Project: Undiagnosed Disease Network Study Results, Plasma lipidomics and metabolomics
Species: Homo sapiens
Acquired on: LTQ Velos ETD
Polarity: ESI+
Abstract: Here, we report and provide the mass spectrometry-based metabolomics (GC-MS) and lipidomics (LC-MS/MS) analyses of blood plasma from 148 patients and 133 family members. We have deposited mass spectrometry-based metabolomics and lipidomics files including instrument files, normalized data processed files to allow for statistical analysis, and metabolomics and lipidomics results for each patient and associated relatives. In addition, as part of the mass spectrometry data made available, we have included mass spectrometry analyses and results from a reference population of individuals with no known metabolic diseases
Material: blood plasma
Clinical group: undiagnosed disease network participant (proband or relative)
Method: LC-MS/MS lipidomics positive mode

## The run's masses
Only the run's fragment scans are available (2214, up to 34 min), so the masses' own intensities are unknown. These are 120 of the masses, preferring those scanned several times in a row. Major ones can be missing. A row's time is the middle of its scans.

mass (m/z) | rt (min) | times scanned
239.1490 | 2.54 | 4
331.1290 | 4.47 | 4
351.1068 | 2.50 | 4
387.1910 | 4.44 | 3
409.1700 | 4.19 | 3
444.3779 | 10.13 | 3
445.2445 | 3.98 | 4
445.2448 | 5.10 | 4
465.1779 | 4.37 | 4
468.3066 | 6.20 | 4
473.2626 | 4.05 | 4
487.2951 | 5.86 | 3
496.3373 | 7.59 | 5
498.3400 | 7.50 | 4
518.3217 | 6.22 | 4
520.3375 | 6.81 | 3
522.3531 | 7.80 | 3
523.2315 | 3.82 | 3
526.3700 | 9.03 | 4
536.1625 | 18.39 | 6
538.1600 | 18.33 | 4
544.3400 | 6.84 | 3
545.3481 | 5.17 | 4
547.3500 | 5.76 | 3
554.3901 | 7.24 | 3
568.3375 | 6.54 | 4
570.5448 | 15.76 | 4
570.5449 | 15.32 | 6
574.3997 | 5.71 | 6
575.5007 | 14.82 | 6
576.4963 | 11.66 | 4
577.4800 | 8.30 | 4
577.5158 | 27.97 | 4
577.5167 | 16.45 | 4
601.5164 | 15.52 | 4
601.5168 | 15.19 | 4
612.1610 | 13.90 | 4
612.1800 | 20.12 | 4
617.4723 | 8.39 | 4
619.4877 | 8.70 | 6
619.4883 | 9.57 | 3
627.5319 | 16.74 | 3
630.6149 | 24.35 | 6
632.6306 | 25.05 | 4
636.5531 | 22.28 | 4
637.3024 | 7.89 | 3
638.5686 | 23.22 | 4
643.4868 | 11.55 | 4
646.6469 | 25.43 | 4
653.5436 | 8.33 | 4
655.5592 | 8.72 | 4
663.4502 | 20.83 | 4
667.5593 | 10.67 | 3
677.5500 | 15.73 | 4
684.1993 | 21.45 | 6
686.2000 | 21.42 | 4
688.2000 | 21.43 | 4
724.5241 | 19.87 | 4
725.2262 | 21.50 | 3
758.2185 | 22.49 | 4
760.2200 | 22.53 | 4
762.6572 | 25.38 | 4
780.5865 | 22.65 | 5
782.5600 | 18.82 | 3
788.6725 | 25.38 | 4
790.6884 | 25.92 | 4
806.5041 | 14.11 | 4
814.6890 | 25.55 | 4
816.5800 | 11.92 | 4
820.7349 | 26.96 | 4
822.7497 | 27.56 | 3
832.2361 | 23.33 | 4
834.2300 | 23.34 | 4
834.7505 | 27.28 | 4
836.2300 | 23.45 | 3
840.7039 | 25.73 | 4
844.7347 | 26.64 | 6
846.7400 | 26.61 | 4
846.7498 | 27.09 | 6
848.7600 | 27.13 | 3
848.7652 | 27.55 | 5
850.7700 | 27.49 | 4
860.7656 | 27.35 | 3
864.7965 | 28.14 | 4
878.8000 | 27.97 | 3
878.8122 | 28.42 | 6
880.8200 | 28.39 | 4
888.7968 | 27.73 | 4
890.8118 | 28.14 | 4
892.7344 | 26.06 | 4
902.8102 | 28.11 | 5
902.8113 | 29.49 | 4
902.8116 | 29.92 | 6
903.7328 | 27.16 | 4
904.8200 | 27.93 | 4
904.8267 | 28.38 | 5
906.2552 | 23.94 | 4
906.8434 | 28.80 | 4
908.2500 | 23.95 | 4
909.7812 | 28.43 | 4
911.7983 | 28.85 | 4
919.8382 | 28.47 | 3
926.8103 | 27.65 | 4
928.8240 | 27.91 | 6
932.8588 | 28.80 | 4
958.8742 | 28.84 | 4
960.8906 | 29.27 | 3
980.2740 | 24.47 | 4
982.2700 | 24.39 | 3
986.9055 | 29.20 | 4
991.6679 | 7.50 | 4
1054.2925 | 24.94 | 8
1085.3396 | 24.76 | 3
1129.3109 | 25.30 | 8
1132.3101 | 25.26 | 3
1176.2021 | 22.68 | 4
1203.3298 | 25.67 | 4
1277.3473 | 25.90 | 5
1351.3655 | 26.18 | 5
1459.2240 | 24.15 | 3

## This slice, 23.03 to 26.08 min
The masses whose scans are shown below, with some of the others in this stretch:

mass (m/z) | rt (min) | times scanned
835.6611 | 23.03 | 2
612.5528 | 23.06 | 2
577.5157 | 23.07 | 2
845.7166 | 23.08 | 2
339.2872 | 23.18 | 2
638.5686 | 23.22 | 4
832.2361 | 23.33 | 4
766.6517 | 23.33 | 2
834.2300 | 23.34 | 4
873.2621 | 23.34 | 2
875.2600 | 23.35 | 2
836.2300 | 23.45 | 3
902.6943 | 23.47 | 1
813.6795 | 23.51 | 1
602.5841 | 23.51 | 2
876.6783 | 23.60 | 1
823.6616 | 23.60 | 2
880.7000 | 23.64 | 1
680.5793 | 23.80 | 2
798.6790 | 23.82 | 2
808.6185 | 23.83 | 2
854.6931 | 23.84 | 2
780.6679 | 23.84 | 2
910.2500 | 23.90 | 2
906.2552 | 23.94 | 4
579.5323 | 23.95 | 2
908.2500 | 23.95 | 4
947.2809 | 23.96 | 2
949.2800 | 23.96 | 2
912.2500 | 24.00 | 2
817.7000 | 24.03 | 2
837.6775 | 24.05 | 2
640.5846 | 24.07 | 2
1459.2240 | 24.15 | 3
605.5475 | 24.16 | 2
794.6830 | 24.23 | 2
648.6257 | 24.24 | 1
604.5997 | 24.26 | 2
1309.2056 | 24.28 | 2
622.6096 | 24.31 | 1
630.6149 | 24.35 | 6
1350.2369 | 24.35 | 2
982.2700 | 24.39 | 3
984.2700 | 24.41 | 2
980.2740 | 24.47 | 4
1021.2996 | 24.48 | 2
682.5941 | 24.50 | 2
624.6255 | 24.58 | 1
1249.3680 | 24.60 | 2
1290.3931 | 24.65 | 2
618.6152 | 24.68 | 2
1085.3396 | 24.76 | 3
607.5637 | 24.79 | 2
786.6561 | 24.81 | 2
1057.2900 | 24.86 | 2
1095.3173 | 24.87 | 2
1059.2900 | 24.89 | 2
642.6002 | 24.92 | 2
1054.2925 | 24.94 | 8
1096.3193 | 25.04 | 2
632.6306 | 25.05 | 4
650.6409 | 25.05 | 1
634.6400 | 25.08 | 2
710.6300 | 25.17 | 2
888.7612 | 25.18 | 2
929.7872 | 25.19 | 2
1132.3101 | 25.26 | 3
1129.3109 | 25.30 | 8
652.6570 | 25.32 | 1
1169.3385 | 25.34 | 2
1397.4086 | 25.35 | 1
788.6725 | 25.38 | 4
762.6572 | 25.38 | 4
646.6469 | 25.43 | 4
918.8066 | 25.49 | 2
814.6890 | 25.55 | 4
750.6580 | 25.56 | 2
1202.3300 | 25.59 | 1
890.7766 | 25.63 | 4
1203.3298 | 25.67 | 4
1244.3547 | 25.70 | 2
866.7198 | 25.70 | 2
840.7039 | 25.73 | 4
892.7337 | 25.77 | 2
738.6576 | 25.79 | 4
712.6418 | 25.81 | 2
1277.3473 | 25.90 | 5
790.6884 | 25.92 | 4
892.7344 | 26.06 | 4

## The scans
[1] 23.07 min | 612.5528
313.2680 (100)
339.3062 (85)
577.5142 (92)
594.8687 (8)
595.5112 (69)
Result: The ion is C37H74NO5+.

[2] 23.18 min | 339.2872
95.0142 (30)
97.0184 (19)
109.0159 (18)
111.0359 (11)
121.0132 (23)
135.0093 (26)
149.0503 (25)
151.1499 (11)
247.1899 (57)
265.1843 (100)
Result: The ion is C21H39O3+. A better scan would help confirm this. Some main peaks are unassigned, so the spectrum may be mixed.

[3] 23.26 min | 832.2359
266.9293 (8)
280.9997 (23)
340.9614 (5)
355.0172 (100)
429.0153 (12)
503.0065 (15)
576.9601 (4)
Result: Likely siloxane background ion. A better scan would help confirm this.

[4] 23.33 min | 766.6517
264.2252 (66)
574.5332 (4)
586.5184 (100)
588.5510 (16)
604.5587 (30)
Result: The ion is C46H88NO7+. A better scan would help confirm this.

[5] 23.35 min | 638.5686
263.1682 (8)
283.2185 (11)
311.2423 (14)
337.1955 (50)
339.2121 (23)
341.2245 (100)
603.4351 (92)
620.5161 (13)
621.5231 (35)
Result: Best ion formula, uncertain: C39H76NO5+.

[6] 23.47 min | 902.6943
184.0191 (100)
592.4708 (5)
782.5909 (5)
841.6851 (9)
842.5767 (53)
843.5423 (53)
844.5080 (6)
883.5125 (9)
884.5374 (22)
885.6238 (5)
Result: Best ion formula, uncertain: C54H97NO7P+. A better scan would help confirm this. Some main peaks are unassigned, so the spectrum may be mixed.

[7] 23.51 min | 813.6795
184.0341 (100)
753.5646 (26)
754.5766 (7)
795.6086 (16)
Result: Best ion formula, uncertain: C47H94N2O6P+. A better scan would help confirm this. Some main peaks are unassigned, so the spectrum may be mixed.

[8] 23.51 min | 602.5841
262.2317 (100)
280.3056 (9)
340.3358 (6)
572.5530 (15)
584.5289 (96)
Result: The ion is C40H76NO2+. A better scan would help confirm this.

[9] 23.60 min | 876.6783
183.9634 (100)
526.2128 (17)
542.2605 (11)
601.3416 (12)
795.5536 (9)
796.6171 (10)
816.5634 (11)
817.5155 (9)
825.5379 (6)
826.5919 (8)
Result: Probably PC O-44:6, C52H94NO7P, as [M+H]+. A better scan would help confirm this.
Peaks: 183.9634 = C2H3NO7P+; 796.6171 = C46H87NO7P+

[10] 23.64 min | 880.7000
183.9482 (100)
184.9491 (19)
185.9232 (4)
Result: Best ion formula, uncertain: C52H97NO7P+. The selected precursor is its M+2 isotope peak.

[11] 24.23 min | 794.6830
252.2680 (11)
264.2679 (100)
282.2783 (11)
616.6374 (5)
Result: Ion C48H92NO7+, likely [M+H-H2O]+ of C48H93NO8; structure open. Likely class: Sphingolipids.
Peaks: 252.2680 = C17H34N+; 264.2679 = C18H34N+; 282.2783 = C18H36NO+; 616.6374 = C42H82NO+

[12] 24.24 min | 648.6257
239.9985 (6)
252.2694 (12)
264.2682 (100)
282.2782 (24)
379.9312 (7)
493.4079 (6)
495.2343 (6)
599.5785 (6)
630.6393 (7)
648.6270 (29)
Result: [M+H]+ of Cer 18:1;O2/24:1, C42H81NO3 (rule-based lipid annotation).
Peaks: 264.2682 = C18H34N+; 282.2782 = C18H36NO+; 648.6270 = C42H82NO3+ (precursor)

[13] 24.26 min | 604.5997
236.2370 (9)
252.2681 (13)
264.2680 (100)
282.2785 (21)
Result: [M+H-H2O]+ of Cer 18:1;O2/22:0, C40H79NO3 (rule-based lipid annotation).
Peaks: 236.2370 = C16H30N+; 252.2681 = C17H34N+; 264.2680 = C18H34N+; 282.2785 = C18H36NO+

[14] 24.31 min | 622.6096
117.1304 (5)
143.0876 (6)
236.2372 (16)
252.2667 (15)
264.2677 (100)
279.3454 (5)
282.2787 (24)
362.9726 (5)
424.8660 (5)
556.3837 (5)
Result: The fragments point to ceramide: Cer 18:1;O2/22:0, C40H79NO3, [M+H]+.
Peaks: 236.2372 = C16H30N+; 264.2677 = C18H34N+; 282.2787 = C18H36NO+

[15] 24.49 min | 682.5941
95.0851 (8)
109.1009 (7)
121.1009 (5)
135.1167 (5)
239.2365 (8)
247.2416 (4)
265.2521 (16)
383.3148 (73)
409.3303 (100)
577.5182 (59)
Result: Ion C41H80NO6+, likely [M+NH4]+ of C41H76O6; structure open. Likely class: Glycerolipids.
Peaks: 95.0851 = C7H11+; 109.1009 = C8H13+; 121.1009 = C9H13+; 135.1167 = C10H15+; 239.2365 = C16H31O+; 247.2416 = C18H31+; 265.2521 = C18H33O+; 383.3148 = C23H43O4+; 409.3303 = C25H45O4+; 577.5182 = C37H69O4+

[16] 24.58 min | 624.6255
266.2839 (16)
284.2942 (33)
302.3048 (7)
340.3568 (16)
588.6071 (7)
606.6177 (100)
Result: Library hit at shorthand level: Cer 40:0;O2 | C40H81NO3 | [M+H]+. Belongs to ceramide.
Peaks: 266.2839 = C18H36N+; 284.2942 = C18H38NO+; 302.3048 = C18H40NO2+; 340.3568 = C22H46NO+; 588.6071 = C40H78NO+; 606.6177 = C40H80NO2+

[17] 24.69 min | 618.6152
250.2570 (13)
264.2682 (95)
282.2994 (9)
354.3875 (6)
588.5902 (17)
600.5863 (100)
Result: [M+H-H2O]+ of Cer 18:1;O2/23:0, C41H81NO3 (rule-based lipid annotation).
Peaks: 264.2682 = C18H34N+

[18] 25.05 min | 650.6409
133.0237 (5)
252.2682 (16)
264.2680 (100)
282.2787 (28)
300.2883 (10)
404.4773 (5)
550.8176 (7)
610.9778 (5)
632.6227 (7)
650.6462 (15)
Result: Cer 18:1;O2/24:0, C42H83NO3, [M+H]+; ceramide by its class-specific fragments.
Peaks: 252.2682 = C17H34N+; 264.2680 = C18H34N+; 282.2787 = C18H36NO+; 300.2883 = C18H38NO2+; 650.6462 = C42H84NO3+ (precursor)

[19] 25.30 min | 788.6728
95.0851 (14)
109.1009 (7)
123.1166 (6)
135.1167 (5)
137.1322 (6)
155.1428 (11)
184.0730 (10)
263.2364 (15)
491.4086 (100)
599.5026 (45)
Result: Level 3: TG 46:4 | C49H86O6 | [M+NH4]+. Only the total of carbons and double bonds is known.
Peaks: 95.0851 = C7H11+; 109.1009 = C8H13+; 123.1166 = C9H15+; 135.1167 = C10H15+; 137.1322 = C10H17+; 155.1428 = C10H19O+; 263.2364 = C18H31O+; 491.4086 = C31H55O4+; 599.5026 = C39H67O4+

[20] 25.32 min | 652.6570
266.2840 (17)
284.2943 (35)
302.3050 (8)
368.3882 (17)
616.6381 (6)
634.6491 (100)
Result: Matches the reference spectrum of Cer 42:0;O2: C42H85NO3, ion [M+H]+. Class: ceramide.
Peaks: 266.2840 = C18H36N+; 284.2943 = C18H38NO+; 302.3050 = C18H40NO2+; 368.3882 = C24H50NO+; 616.6381 = C42H82NO+; 634.6491 = C42H84NO2+

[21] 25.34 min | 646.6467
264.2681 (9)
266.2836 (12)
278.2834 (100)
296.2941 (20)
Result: The ion is C43H84NO2+. Likely class: Sphingolipids.
Peaks: 264.2681 = C18H34N+; 266.2836 = C18H36N+; 278.2834 = C19H36N+; 296.2941 = C19H38NO+

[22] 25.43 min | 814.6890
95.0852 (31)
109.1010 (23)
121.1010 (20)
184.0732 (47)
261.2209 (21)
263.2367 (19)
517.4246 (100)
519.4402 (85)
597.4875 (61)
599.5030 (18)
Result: triacylglycerol; TG 48:5; C51H88O6; [M+NH4]+.
Peaks: 95.0852 = C7H11+; 109.1010 = C8H13+; 121.1010 = C9H13+; 261.2209 = C18H29O+; 263.2367 = C18H31O+; 517.4246 = C33H57O4+; 519.4402 = C33H59O4+; 597.4875 = C39H65O4+; 599.5030 = C39H67O4+

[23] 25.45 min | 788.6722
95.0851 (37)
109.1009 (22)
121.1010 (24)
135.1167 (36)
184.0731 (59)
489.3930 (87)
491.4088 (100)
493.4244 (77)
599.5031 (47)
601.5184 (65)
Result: [M+NH4]+ of TG 46:4, C49H86O6 (rule-based lipid annotation).
Peaks: 95.0851 = C7H11+; 109.1009 = C8H13+; 121.1010 = C9H13+; 135.1167 = C10H15+; 489.3930 = C31H53O4+; 491.4088 = C31H55O4+; 493.4244 = C31H57O4+; 599.5031 = C39H67O4+; 601.5184 = C39H69O4+

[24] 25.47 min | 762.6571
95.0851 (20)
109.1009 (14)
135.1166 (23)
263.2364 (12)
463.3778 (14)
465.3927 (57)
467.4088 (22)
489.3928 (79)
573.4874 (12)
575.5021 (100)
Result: Lipid: TG 44:3 (C47H84O6, [M+NH4]+). Only the total of carbons and double bonds is known.
Peaks: 95.0851 = C7H11+; 109.1009 = C8H13+; 135.1166 = C10H15+; 263.2364 = C18H31O+; 463.3778 = C29H51O4+; 465.3927 = C29H53O4+; 467.4088 = C29H55O4+; 489.3928 = C31H53O4+; 573.4874 = C37H65O4+; 575.5021 = C37H67O4+

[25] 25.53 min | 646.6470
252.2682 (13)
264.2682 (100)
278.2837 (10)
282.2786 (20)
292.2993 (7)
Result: Level 3: Cer 18:1;O2/25:0 | C43H85NO3 | [M+H-H2O]+.
Peaks: 252.2682 = C17H34N+; 264.2682 = C18H34N+; 278.2837 = C19H36N+; 282.2786 = C18H36NO+; 292.2993 = C20H38N+

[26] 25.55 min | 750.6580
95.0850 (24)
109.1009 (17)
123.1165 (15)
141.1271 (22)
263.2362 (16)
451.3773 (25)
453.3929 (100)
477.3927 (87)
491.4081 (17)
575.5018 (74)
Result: triacylglycerol; TG 43:2; C46H84O6; [M+NH4]+.
Peaks: 95.0850 = C7H11+; 109.1009 = C8H13+; 123.1165 = C9H15+; 141.1271 = C9H17O+; 263.2362 = C18H31O+; 451.3773 = C28H51O4+; 453.3929 = C28H53O4+; 477.3927 = C30H53O4+; 491.4081 = C31H55O4+; 575.5018 = C37H67O4+

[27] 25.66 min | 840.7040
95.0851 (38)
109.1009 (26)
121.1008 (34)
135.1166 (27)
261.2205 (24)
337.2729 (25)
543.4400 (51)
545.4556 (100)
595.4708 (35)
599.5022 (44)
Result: triacylglycerol; TG 50:6; C53H90O6; [M+NH4]+.
Peaks: 95.0851 = C7H11+; 109.1009 = C8H13+; 121.1008 = C9H13+; 135.1166 = C10H15+; 261.2205 = C18H29O+; 337.2729 = C21H37O3+; 543.4400 = C35H59O4+; 545.4556 = C35H61O4+; 595.4708 = C39H63O4+; 599.5022 = C39H67O4+

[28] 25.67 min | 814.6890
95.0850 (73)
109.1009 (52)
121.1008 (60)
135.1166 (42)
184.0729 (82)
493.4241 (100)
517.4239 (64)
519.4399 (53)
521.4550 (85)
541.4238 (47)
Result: Lipid: TG 48:5 (C51H88O6, [M+NH4]+).
Peaks: 95.0850 = C7H11+; 109.1009 = C8H13+; 121.1008 = C9H13+; 135.1166 = C10H15+; 493.4241 = C31H57O4+; 517.4239 = C33H57O4+; 519.4399 = C33H59O4+; 521.4550 = C33H61O4+; 541.4238 = C35H57O4+

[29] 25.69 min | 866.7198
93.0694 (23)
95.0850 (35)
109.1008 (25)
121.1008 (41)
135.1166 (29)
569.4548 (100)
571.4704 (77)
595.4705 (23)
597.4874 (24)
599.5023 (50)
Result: triacylglycerol; TG 52:7; C55H92O6; [M+NH4]+. Only the total of carbons and double bonds is known.
Peaks: 93.0694 = C7H9+; 95.0850 = C7H11+; 109.1008 = C8H13+; 121.1008 = C9H13+; 135.1166 = C10H15+; 569.4548 = C37H61O4+; 571.4704 = C37H63O4+; 595.4705 = C39H63O4+; 597.4874 = C39H65O4+; 599.5023 = C39H67O4+

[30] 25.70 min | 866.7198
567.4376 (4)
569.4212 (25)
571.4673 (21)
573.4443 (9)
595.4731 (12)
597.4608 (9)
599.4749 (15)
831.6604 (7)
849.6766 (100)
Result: Lipid: TG 52:7 (C55H92O6, [M+NH4]+). Sum composition; the individual chains are not resolved.
Peaks: 567.4376 = C37H59O4+

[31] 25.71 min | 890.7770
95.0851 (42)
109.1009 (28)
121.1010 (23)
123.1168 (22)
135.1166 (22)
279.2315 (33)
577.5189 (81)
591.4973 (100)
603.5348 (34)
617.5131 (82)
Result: Best ion formula, uncertain: C55H104NO7+.
Peaks: 95.0851 = C7H11+; 109.1009 = C8H13+; 121.1010 = C9H13+; 123.1168 = C9H15+; 135.1166 = C10H15+; 279.2315 = C18H31O2+; 577.5189 = C37H69O4+; 591.4973 = C37H67O5+; 603.5348 = C39H71O4+; 617.5131 = C39H69O5+

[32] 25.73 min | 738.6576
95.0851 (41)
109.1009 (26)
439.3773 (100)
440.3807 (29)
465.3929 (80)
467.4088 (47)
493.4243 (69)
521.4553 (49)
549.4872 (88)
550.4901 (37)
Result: triacylglycerol; TG 42:1; C45H84O6; [M+NH4]+.
Peaks: 95.0851 = C7H11+; 109.1009 = C8H13+; 439.3773 = C27H51O4+; 465.3929 = C29H53O4+; 467.4088 = C29H55O4+; 493.4243 = C31H57O4+; 521.4553 = C33H61O4+; 549.4872 = C35H65O4+

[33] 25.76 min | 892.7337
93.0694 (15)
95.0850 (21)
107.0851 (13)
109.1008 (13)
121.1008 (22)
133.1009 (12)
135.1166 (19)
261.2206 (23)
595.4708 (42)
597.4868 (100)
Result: [M+NH4]+ of TG 54:8, C57H94O6 (rule-based lipid annotation).
Peaks: 93.0694 = C7H9+; 95.0850 = C7H11+; 107.0851 = C8H11+; 109.1008 = C8H13+; 121.1008 = C9H13+; 133.1009 = C10H13+; 135.1166 = C10H15+; 261.2206 = C18H29O+; 595.4708 = C39H63O4+; 597.4868 = C39H65O4+

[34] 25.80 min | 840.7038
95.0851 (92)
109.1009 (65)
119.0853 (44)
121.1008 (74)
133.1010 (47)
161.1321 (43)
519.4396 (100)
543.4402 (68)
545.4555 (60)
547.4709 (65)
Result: [M+NH4]+ of TG 50:6, C53H90O6 (rule-based lipid annotation).
Peaks: 95.0851 = C7H11+; 109.1009 = C8H13+; 119.0853 = C9H11+; 121.1008 = C9H13+; 133.1010 = C10H13+; 161.1321 = C12H17+; 519.4396 = C33H59O4+; 543.4402 = C35H59O4+; 545.4555 = C35H61O4+; 547.4709 = C35H63O4+

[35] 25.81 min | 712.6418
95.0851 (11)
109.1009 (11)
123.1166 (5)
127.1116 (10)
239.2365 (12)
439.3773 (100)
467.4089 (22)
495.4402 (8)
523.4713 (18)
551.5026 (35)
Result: Level 3: TG 40:0 | C43H82O6 | [M+NH4]+.
Peaks: 95.0851 = C7H11+; 109.1009 = C8H13+; 123.1166 = C9H15+; 127.1116 = C8H15O+; 239.2365 = C16H31O+; 439.3773 = C27H51O4+; 467.4089 = C29H55O4+; 495.4402 = C31H59O4+; 523.4713 = C33H63O4+; 551.5026 = C35H67O4+

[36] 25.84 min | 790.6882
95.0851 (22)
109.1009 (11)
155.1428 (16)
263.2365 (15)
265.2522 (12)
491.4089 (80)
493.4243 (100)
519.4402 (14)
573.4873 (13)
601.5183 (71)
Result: Level 3: TG 46:3 | C49H88O6 | [M+NH4]+. Only the total of carbons and double bonds is known.
Peaks: 95.0851 = C7H11+; 109.1009 = C8H13+; 155.1428 = C10H19O+; 263.2365 = C18H31O+; 265.2522 = C18H33O+; 491.4089 = C31H55O4+; 493.4243 = C31H57O4+; 519.4402 = C33H59O4+; 573.4873 = C37H65O4+; 601.5183 = C39H69O4+

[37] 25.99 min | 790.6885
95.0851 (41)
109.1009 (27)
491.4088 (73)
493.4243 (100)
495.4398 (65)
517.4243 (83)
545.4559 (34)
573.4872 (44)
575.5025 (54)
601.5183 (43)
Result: Level 3: TG 46:3 | C49H88O6 | [M+NH4]+.
Peaks: 95.0851 = C7H11+; 109.1009 = C8H13+; 491.4088 = C31H55O4+; 493.4243 = C31H57O4+; 495.4398 = C31H59O4+; 517.4243 = C33H57O4+; 545.4559 = C35H61O4+; 573.4872 = C37H65O4+; 575.5025 = C37H67O4+; 601.5183 = C39H69O4+

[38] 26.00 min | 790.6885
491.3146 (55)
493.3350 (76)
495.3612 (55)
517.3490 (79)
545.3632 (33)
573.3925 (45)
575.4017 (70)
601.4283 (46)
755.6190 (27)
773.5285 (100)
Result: Best ion formula, uncertain: C49H92NO6+. A better scan would help confirm this. Some main peaks are unassigned, so the spectrum may be mixed.

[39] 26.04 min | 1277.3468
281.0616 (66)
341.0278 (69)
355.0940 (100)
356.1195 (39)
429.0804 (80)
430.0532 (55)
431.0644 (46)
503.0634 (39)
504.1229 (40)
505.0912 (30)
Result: Likely siloxane background ion. A better scan would help confirm this.

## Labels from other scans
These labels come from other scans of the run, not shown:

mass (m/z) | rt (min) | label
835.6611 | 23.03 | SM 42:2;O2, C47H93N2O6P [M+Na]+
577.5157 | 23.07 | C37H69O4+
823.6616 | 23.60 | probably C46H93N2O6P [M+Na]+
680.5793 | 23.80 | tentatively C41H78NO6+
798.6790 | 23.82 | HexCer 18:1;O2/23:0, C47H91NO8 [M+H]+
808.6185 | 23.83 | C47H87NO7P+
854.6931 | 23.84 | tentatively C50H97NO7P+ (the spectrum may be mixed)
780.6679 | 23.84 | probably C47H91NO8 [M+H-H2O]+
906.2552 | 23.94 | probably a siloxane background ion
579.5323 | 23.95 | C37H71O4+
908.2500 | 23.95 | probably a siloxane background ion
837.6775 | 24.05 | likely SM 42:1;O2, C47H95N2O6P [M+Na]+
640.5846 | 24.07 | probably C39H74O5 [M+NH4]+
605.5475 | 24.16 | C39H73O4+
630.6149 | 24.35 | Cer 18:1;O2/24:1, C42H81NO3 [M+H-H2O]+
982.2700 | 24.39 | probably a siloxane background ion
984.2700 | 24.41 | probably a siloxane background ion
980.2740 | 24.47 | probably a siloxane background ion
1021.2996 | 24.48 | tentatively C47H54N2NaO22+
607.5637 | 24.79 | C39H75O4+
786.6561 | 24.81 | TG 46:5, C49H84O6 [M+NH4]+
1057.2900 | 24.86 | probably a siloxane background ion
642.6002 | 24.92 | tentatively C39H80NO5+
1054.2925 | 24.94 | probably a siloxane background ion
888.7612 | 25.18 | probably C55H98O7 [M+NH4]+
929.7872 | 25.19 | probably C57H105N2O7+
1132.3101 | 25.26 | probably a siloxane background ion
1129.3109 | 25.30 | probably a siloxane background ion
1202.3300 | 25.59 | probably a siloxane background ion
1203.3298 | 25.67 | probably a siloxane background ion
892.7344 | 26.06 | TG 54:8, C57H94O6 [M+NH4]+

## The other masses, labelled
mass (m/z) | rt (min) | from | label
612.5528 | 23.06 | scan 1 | probably C37H74NO5+
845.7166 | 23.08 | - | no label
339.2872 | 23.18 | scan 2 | probably C21H39O3+ (the spectrum may be mixed)
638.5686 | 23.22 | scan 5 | tentatively C39H76NO5+
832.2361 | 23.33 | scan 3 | probably a siloxane background ion
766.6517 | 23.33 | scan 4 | probably C46H88NO7+
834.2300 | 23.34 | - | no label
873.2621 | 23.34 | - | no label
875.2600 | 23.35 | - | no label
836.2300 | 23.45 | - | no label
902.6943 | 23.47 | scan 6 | tentatively C54H97NO7P+ (the spectrum may be mixed)
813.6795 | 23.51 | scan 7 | tentatively C47H94N2O6P+ (the spectrum may be mixed)
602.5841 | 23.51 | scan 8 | probably C40H76NO2+
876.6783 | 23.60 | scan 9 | likely PC O-44:6, C52H94NO7P [M+H]+
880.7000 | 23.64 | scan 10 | perhaps an isotope peak of C52H97NO7P+
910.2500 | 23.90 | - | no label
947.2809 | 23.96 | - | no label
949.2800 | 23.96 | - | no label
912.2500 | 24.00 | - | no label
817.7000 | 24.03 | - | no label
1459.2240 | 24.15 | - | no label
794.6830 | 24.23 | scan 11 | probably C48H93NO8 [M+H-H2O]+
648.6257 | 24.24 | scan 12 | Cer 18:1;O2/24:1, C42H81NO3 [M+H]+
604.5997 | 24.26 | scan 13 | Cer 18:1;O2/22:0, C40H79NO3 [M+H-H2O]+
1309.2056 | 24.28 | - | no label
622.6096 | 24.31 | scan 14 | Cer 18:1;O2/22:0, C40H79NO3 [M+H]+
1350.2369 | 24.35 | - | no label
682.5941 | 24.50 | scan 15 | probably C41H76O6 [M+NH4]+
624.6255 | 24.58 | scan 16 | putatively Cer 40:0;O2, C40H81NO3 [M+H]+
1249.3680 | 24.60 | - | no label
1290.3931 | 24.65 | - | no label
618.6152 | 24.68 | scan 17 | Cer 18:1;O2/23:0, C41H81NO3 [M+H-H2O]+
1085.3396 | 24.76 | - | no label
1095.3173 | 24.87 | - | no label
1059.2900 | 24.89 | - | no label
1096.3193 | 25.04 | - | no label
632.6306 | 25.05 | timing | probably [M+H-H2O]+ of the molecule that gives 650.6409 (Cer 18:1;O2/24:0)
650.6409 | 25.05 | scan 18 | Cer 18:1;O2/24:0, C42H83NO3 [M+H]+
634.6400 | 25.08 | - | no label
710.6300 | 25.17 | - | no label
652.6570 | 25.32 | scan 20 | putatively Cer 42:0;O2, C42H85NO3 [M+H]+
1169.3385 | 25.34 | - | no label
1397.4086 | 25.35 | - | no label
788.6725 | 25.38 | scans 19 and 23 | TG 46:4, C49H86O6 [M+NH4]+
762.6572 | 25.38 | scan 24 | TG 44:3, C47H84O6 [M+NH4]+
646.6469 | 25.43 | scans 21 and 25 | Cer 18:1;O2/25:0, C43H85NO3 [M+H-H2O]+
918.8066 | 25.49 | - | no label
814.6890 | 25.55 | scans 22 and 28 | TG 48:5, C51H88O6 [M+NH4]+
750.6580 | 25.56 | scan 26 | TG 43:2, C46H84O6 [M+NH4]+
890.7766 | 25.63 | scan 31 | tentatively C55H104NO7+
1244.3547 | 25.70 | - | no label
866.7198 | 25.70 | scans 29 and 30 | TG 52:7, C55H92O6 [M+NH4]+
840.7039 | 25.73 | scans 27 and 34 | TG 50:6, C53H90O6 [M+NH4]+
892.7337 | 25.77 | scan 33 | TG 54:8, C57H94O6 [M+NH4]+
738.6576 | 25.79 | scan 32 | TG 42:1, C45H84O6 [M+NH4]+
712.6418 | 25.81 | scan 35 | TG 40:0, C43H82O6 [M+NH4]+
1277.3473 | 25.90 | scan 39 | probably a siloxane background ion
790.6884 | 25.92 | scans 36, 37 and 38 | TG 46:3, C49H88O6 [M+NH4]+

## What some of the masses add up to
- At 25.05 min, 2 masses probably come from one molecule, Cer 18:1;O2/24:0 (C42H83NO3): 650.6409 [M+H]+ and 632.6306 [M+H-H2O]+.